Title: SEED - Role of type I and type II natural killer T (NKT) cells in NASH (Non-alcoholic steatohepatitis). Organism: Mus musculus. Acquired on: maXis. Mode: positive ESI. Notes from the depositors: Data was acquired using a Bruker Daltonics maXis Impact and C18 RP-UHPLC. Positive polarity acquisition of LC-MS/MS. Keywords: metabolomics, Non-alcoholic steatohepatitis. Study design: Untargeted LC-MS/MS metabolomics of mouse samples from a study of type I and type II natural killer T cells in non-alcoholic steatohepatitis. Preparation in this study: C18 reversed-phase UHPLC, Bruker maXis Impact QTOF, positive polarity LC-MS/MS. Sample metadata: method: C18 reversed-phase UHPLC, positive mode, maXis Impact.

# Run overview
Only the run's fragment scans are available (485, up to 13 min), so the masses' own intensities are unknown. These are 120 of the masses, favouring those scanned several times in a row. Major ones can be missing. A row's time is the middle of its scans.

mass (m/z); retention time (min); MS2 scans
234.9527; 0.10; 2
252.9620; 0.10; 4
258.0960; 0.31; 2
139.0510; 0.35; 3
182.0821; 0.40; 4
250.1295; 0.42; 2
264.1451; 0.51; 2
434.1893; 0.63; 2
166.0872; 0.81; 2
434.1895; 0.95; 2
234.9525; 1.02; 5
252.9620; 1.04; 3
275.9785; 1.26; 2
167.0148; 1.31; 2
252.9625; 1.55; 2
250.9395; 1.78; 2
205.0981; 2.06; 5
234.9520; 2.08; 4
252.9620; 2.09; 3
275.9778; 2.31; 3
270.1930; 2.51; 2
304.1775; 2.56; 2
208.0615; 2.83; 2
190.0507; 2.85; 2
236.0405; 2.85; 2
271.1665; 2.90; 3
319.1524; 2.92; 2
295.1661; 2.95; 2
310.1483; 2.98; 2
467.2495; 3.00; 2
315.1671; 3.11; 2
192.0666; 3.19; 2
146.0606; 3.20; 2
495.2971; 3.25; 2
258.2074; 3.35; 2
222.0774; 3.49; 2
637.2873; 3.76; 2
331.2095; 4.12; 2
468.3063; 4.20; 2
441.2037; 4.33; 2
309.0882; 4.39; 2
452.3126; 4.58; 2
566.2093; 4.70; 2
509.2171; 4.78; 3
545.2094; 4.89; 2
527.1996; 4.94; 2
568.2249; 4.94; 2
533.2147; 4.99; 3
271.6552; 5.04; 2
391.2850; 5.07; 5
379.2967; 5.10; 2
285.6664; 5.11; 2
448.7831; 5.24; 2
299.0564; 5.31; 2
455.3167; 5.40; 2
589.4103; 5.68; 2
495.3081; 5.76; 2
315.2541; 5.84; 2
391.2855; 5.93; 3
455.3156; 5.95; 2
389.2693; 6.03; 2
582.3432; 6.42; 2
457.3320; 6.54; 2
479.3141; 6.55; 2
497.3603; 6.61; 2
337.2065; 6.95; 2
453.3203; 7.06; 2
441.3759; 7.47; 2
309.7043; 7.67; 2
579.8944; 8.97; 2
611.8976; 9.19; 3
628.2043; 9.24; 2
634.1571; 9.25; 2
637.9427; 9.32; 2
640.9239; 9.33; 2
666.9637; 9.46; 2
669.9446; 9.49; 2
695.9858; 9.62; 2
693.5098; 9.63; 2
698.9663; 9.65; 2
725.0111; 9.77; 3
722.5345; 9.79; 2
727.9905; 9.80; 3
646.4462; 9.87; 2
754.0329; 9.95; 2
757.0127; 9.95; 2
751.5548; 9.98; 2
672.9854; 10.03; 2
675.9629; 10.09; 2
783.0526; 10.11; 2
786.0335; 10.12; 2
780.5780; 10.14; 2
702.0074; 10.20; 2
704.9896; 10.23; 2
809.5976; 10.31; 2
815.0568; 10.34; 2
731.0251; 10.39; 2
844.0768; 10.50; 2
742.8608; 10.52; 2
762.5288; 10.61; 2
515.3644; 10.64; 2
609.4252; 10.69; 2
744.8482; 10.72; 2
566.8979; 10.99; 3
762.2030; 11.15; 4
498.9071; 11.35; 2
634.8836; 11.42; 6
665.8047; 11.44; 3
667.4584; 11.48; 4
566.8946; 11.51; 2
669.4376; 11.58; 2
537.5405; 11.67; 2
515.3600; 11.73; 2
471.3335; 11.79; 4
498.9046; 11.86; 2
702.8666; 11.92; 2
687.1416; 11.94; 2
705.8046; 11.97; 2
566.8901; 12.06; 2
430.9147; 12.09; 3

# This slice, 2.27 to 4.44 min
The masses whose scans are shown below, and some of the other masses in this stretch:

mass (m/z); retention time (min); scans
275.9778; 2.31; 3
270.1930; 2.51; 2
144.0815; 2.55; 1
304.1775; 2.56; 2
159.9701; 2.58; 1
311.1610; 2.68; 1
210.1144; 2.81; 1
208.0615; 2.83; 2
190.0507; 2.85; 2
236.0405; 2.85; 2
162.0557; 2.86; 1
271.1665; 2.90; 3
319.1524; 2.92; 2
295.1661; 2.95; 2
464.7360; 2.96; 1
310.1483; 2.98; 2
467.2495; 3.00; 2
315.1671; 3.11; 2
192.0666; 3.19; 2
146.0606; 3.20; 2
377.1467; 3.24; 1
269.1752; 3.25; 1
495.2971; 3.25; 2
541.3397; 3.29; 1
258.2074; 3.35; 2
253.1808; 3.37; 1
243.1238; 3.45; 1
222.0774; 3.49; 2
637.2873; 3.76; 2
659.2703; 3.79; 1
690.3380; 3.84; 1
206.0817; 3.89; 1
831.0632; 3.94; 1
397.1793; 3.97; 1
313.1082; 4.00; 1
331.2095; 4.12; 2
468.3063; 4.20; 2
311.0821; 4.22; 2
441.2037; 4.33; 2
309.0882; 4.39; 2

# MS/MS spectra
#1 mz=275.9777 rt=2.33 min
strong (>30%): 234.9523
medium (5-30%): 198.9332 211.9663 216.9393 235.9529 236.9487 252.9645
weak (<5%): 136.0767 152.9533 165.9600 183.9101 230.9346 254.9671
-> Likely inorganic or metal-containing ion.

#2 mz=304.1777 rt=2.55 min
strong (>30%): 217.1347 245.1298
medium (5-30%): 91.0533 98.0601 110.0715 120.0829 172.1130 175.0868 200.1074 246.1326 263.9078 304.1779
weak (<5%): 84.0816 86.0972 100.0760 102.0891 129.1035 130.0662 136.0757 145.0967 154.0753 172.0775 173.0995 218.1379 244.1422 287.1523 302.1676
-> Assigned product ions: 245.1298 C14H17N2O2+, 217.1347 C13H17N2O+, 98.0601 C5H8NO+. Likely N=C(N)NCCCC1NC(=O)C(Cc2ccccc2)NC1=O or a close isomer (C15H21N5O2, [M+H]+). Class: Carboxylic acids and derivatives.

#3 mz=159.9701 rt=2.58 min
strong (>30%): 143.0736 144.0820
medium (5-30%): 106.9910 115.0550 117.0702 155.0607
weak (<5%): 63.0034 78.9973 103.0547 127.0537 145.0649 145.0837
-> No annotation.

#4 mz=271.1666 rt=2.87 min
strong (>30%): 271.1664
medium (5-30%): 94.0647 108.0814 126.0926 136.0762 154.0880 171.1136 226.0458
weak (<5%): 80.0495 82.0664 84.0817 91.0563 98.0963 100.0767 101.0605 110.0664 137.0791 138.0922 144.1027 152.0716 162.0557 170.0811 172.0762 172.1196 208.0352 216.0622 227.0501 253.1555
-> Ion C13H23N2O4+, likely [M+H]+ of C13H22N2O4; structure open.
Structure candidates for C13H22N2O4 [M+H]+, most likely first:
- O=C(O)CCCCN=CCC=NCCCCC(=O)O (in silico): 10%
- none of these: 90%

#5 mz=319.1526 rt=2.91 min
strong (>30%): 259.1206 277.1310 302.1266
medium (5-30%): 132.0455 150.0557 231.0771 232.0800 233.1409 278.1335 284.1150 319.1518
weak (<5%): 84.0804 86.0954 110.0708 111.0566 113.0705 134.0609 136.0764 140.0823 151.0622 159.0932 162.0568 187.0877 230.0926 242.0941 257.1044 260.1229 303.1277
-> Ion formula probably C14H19N6O3+. This scan alone may not settle the call.

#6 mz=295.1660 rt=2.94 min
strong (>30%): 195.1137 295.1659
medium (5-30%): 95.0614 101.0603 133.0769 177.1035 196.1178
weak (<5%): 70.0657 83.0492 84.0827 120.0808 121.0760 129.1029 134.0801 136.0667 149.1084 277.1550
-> Assigned product ions: 195.1137 C10H15N2O2+, 177.1035 C10H13N2O+, 133.0769 C8H9N2+. Ion formula probably C15H23N2O4+.

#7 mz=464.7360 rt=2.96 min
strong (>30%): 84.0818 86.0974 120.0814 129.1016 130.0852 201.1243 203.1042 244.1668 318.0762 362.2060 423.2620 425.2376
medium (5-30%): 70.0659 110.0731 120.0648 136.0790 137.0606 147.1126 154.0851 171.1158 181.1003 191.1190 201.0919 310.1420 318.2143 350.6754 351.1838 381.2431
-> Low-mass fragments fit 147.1126 C6H15N2O2+, 120.0814 C8H10N+, 86.0974 C5H12N+, 84.0818 C5H10N+, 70.0659 C4H8N+.

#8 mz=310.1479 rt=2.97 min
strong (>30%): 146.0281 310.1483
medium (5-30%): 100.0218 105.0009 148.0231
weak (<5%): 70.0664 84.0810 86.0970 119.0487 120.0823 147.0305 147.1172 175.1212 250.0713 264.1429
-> Ion formula probably C16H24NO3S+. This scan alone may not settle the call.
Structure candidates for C16H23NO3S [M+H]+, most likely first:
- CCC(C)(C)c1ccc(OCC2NC(C(=O)O)CS2)cc1: 21%
- Cc1ccc(C(C)(C)C)c(OCC2NC(C(=O)O)CS2)c1: 4%
- none of these: 75%

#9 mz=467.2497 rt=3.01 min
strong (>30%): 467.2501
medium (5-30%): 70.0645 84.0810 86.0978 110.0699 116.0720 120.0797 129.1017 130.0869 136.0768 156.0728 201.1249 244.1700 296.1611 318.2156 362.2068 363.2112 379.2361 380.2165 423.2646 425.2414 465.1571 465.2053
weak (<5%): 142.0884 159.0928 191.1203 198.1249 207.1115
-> Precursor loses C2H2O to 425.2414. Low-mass fragments fit 116.0720 C5H10NO2+, 86.0978 C5H12N+, 84.0810 C5H10N+, 70.0645 C4H8N+.

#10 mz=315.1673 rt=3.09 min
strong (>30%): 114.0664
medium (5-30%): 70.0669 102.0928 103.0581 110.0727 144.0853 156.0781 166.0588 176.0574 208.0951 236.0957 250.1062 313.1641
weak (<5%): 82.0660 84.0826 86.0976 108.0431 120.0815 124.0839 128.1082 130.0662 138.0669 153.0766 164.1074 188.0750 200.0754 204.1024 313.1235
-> Ranked ion formulas (unconfirmed): C13H23N4O5+, score 0.13. Low-mass fragments fit 102.0928 C5H12NO+.

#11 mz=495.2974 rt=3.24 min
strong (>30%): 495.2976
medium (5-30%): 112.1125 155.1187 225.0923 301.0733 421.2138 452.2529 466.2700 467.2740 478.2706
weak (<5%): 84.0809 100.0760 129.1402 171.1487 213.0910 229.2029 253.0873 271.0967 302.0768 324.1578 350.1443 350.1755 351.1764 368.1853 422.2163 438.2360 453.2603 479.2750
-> Fragments: 478.2706 C28H36N3O4+, 466.2700 C27H36N3O4+, 421.2138 C25H29N2O4+. Ion C28H39N4O4+, likely [M+H]+ of C28H38N4O4; structure open. Class: Macrolactams.
Structure candidates for C28H38N4O4 [M+H]+, most likely first:
- O=C1CC2NCCCNCCCCN(CCCN1)C(=O)CCc1ccc(O)c(c1)Oc1ccc2cc1 (in silico): 17%
- none of these: 83%

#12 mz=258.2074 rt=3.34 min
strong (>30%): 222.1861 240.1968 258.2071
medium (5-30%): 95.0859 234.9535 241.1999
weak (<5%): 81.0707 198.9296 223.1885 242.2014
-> Assigned ions: 240.1968 C14H26NO2+, 222.1861 C14H24NO+, 95.0859 C7H11+, 81.0707 C6H9+. Ion C14H28NO3+, likely [M+H]+ of C14H27NO3; structure open.
Structure candidates for C14H27NO3 [M+H]+, most likely first:
- CC1NC(CCCCCCCC(=O)O)CCC1O: 21%
- none of these: 79%

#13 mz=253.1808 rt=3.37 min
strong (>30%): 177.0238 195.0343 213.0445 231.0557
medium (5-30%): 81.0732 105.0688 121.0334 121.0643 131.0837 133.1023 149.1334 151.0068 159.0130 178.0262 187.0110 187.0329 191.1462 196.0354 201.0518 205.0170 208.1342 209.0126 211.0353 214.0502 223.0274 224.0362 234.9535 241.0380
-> Assigned product ions: 149.1334 C11H17+, 133.1023 C10H13+, 121.0643 C8H9O+. Ion formula probably C15H25O3+. Much of the strong signal is not assigned to this ion.

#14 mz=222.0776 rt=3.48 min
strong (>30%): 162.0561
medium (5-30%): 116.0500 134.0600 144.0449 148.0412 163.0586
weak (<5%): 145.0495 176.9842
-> Ion C11H12NO4+, likely [M+H]+ of C11H11NO4; structure open. This scan alone may not settle the call.
Structure candidates for C11H11NO4 [M+H]+, most likely first:
- Methyl 5-hydroxyoxindole-3-acetate, COC(=O)CC1C(=O)Nc2ccc(O)cc21: 10%
- 3,5-dihydroxy-3-(2-oxopropyl)-1H-indol-2-one, CC(=O)CC1(O)C(=O)Nc2ccc(O)cc21: 4%
- none of these: 86%

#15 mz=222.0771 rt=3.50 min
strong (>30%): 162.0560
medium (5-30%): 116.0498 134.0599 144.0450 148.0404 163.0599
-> Fragments: 162.0560 C9H8NO2+, 144.0450 C9H6NO+. Ion C11H12NO4+, likely [M+H]+ of C11H11NO4; structure open. Class: Indoles and derivatives.
Structure candidates for C11H11NO4 [M+H]+, most likely first:
- Methyl 5-hydroxyoxindole-3-acetate, COC(=O)CC1C(=O)Nc2ccc(O)cc21: 11%
- 3,5-dihydroxy-3-(2-oxopropyl)-1H-indol-2-one, CC(=O)CC1(O)C(=O)Nc2ccc(O)cc21: 5%
- none of these: 84%

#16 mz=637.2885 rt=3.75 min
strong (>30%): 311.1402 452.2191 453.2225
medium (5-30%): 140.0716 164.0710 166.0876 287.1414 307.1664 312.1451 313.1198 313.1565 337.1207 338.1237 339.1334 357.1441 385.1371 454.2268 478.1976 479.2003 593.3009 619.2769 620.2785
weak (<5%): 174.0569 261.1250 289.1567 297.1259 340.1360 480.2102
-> Assigned product ions: 478.1976 C26H28N3O6+, 452.2191 C25H30N3O5+, 311.1402 C18H19N2O3+. Ion C33H41N4O9+, likely [M+H]+ of C33H40N4O9; structure open.
Structure candidates for C33H40N4O9 [M+H]+, most likely first:
- CC1=C(CCC(=O)O)C(=Cc2[nH]c(CC3NC(=O)C(C(O)CO)=C3C)c(C)c2CCC(=O)O)N=C1C=C1NC(=O)C(C)=C1CCO (in silico): 6%
- Cc1c(C=O)[nH]c(Cc2[nH]c3c(c2C)C(=O)C(C(=O)O)C3c2[nH]c(CC3NC(=O)C(CO)C3C)c(C)c2CCC(=O)O)c1CCO (in silico): 4%
- none of these: 90%

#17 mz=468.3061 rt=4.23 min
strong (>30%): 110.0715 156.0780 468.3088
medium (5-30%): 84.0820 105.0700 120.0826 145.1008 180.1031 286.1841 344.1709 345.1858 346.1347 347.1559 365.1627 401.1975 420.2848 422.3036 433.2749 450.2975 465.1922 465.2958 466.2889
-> Fragments: 156.0780 C6H10N3O2+, 120.0826 C8H10N+, 110.0715 C5H8N3+. Ion formula probably C24H42N3O6+.

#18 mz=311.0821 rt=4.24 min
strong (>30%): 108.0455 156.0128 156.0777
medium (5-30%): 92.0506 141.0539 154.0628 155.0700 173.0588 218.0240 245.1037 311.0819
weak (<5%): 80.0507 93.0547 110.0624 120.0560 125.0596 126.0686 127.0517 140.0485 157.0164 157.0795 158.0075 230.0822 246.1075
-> Peaks explained: 156.0777 C6H10N3O2+, 156.0128 C6H6NO2S+. [M+H]+, C12H14N4O4S, COc1cc(NS(=O)(=O)c2ccc(N)cc2)nc(OC)n1, Sulfadimethoxine [level 2] The isomer Sulfadoxine (COc1ncnc(NS(=O)(=O)c2ccc(N)cc2)c1OC) fits about as well. Belongs to Benzenoids > Benzene and substituted derivatives.

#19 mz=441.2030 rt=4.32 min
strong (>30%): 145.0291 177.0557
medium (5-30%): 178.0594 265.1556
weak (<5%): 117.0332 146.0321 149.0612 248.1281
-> [M+H]+, C24H28N2O6, COc1cc(C=CC(=O)NCCCCNC(=O)C=Cc2ccc(O)c(OC)c2)ccc1O, Diferuloyl putrescine [level 2]

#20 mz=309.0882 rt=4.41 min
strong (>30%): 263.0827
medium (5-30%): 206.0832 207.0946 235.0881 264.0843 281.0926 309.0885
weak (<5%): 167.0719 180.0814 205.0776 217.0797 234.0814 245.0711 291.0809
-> Fragments: 281.0926 C16H13N2O3+, 263.0827 C16H11N2O2+, 235.0881 C15H11N2O+, 205.0776 C14H9N2+. Likely Flazin, O=C(O)c1cc2c([nH]c3ccccc32)c(-c2ccc(CO)o2)n1 (C17H12N2O4, [M+H]+). Class: Harmala alkaloids.
Structure candidates for C17H12N2O4 [M+H]+, most likely first:
- Flazin, O=C(O)c1cc2c([nH]c3ccccc32)c(-c2ccc(CO)o2)n1: 81%
- none of these: 19%

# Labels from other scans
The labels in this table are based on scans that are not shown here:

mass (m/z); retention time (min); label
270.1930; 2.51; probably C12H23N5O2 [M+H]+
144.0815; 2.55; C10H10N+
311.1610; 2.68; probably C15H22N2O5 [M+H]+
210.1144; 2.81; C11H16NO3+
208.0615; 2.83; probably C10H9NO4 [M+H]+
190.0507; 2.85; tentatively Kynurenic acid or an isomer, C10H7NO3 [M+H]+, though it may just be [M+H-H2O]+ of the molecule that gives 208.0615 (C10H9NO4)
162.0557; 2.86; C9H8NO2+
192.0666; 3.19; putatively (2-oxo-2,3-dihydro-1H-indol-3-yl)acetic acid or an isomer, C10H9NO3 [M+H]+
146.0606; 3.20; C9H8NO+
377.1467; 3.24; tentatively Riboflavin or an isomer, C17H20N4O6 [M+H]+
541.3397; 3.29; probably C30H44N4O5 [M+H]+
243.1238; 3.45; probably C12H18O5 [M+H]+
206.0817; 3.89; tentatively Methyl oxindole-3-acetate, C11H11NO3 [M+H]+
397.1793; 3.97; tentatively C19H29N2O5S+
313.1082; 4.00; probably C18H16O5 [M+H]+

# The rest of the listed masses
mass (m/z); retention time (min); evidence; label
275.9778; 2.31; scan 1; probably an inorganic or metal-containing ion
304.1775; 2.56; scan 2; likely N=C(N)NCCCC1NC(=O)C(Cc2ccccc2)NC1=O or an isomer, C15H21N5O2 [M+H]+
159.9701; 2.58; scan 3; unknown
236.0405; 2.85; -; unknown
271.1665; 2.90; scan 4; probably C13H22N2O4 [M+H]+
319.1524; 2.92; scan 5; tentatively C14H19N6O3+
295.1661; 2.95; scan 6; tentatively C15H23N2O4+
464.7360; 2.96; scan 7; unknown
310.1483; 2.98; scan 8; tentatively C16H24NO3S+
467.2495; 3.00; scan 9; unknown
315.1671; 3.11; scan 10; unknown
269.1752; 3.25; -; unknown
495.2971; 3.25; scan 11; probably C28H38N4O4 [M+H]+
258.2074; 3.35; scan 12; probably C14H27NO3 [M+H]+
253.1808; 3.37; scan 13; tentatively C15H25O3+ (the spectrum may be mixed)
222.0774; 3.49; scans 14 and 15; probably C11H11NO4 [M+H]+
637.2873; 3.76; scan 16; probably C33H40N4O9 [M+H]+
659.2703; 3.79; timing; probably [M+Na]+ of the molecule that gives 637.2873 (C33H40N4O9)
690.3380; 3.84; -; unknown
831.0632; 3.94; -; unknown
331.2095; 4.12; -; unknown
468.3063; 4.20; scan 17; tentatively C24H42N3O6+
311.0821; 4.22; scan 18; putatively Sulfadimethoxine or an isomer, C12H14N4O4S [M+H]+, often an added standard
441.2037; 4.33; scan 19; putatively Diferuloyl putrescine, C24H28N2O6 [M+H]+
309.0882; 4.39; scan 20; likely Flazin, C17H12N2O4 [M+H]+

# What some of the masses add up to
- At 3.76 min, 2 masses probably come from one molecule, C33H40N4O9: 637.2873 [M+H]+ and 659.2703 [M+Na]+.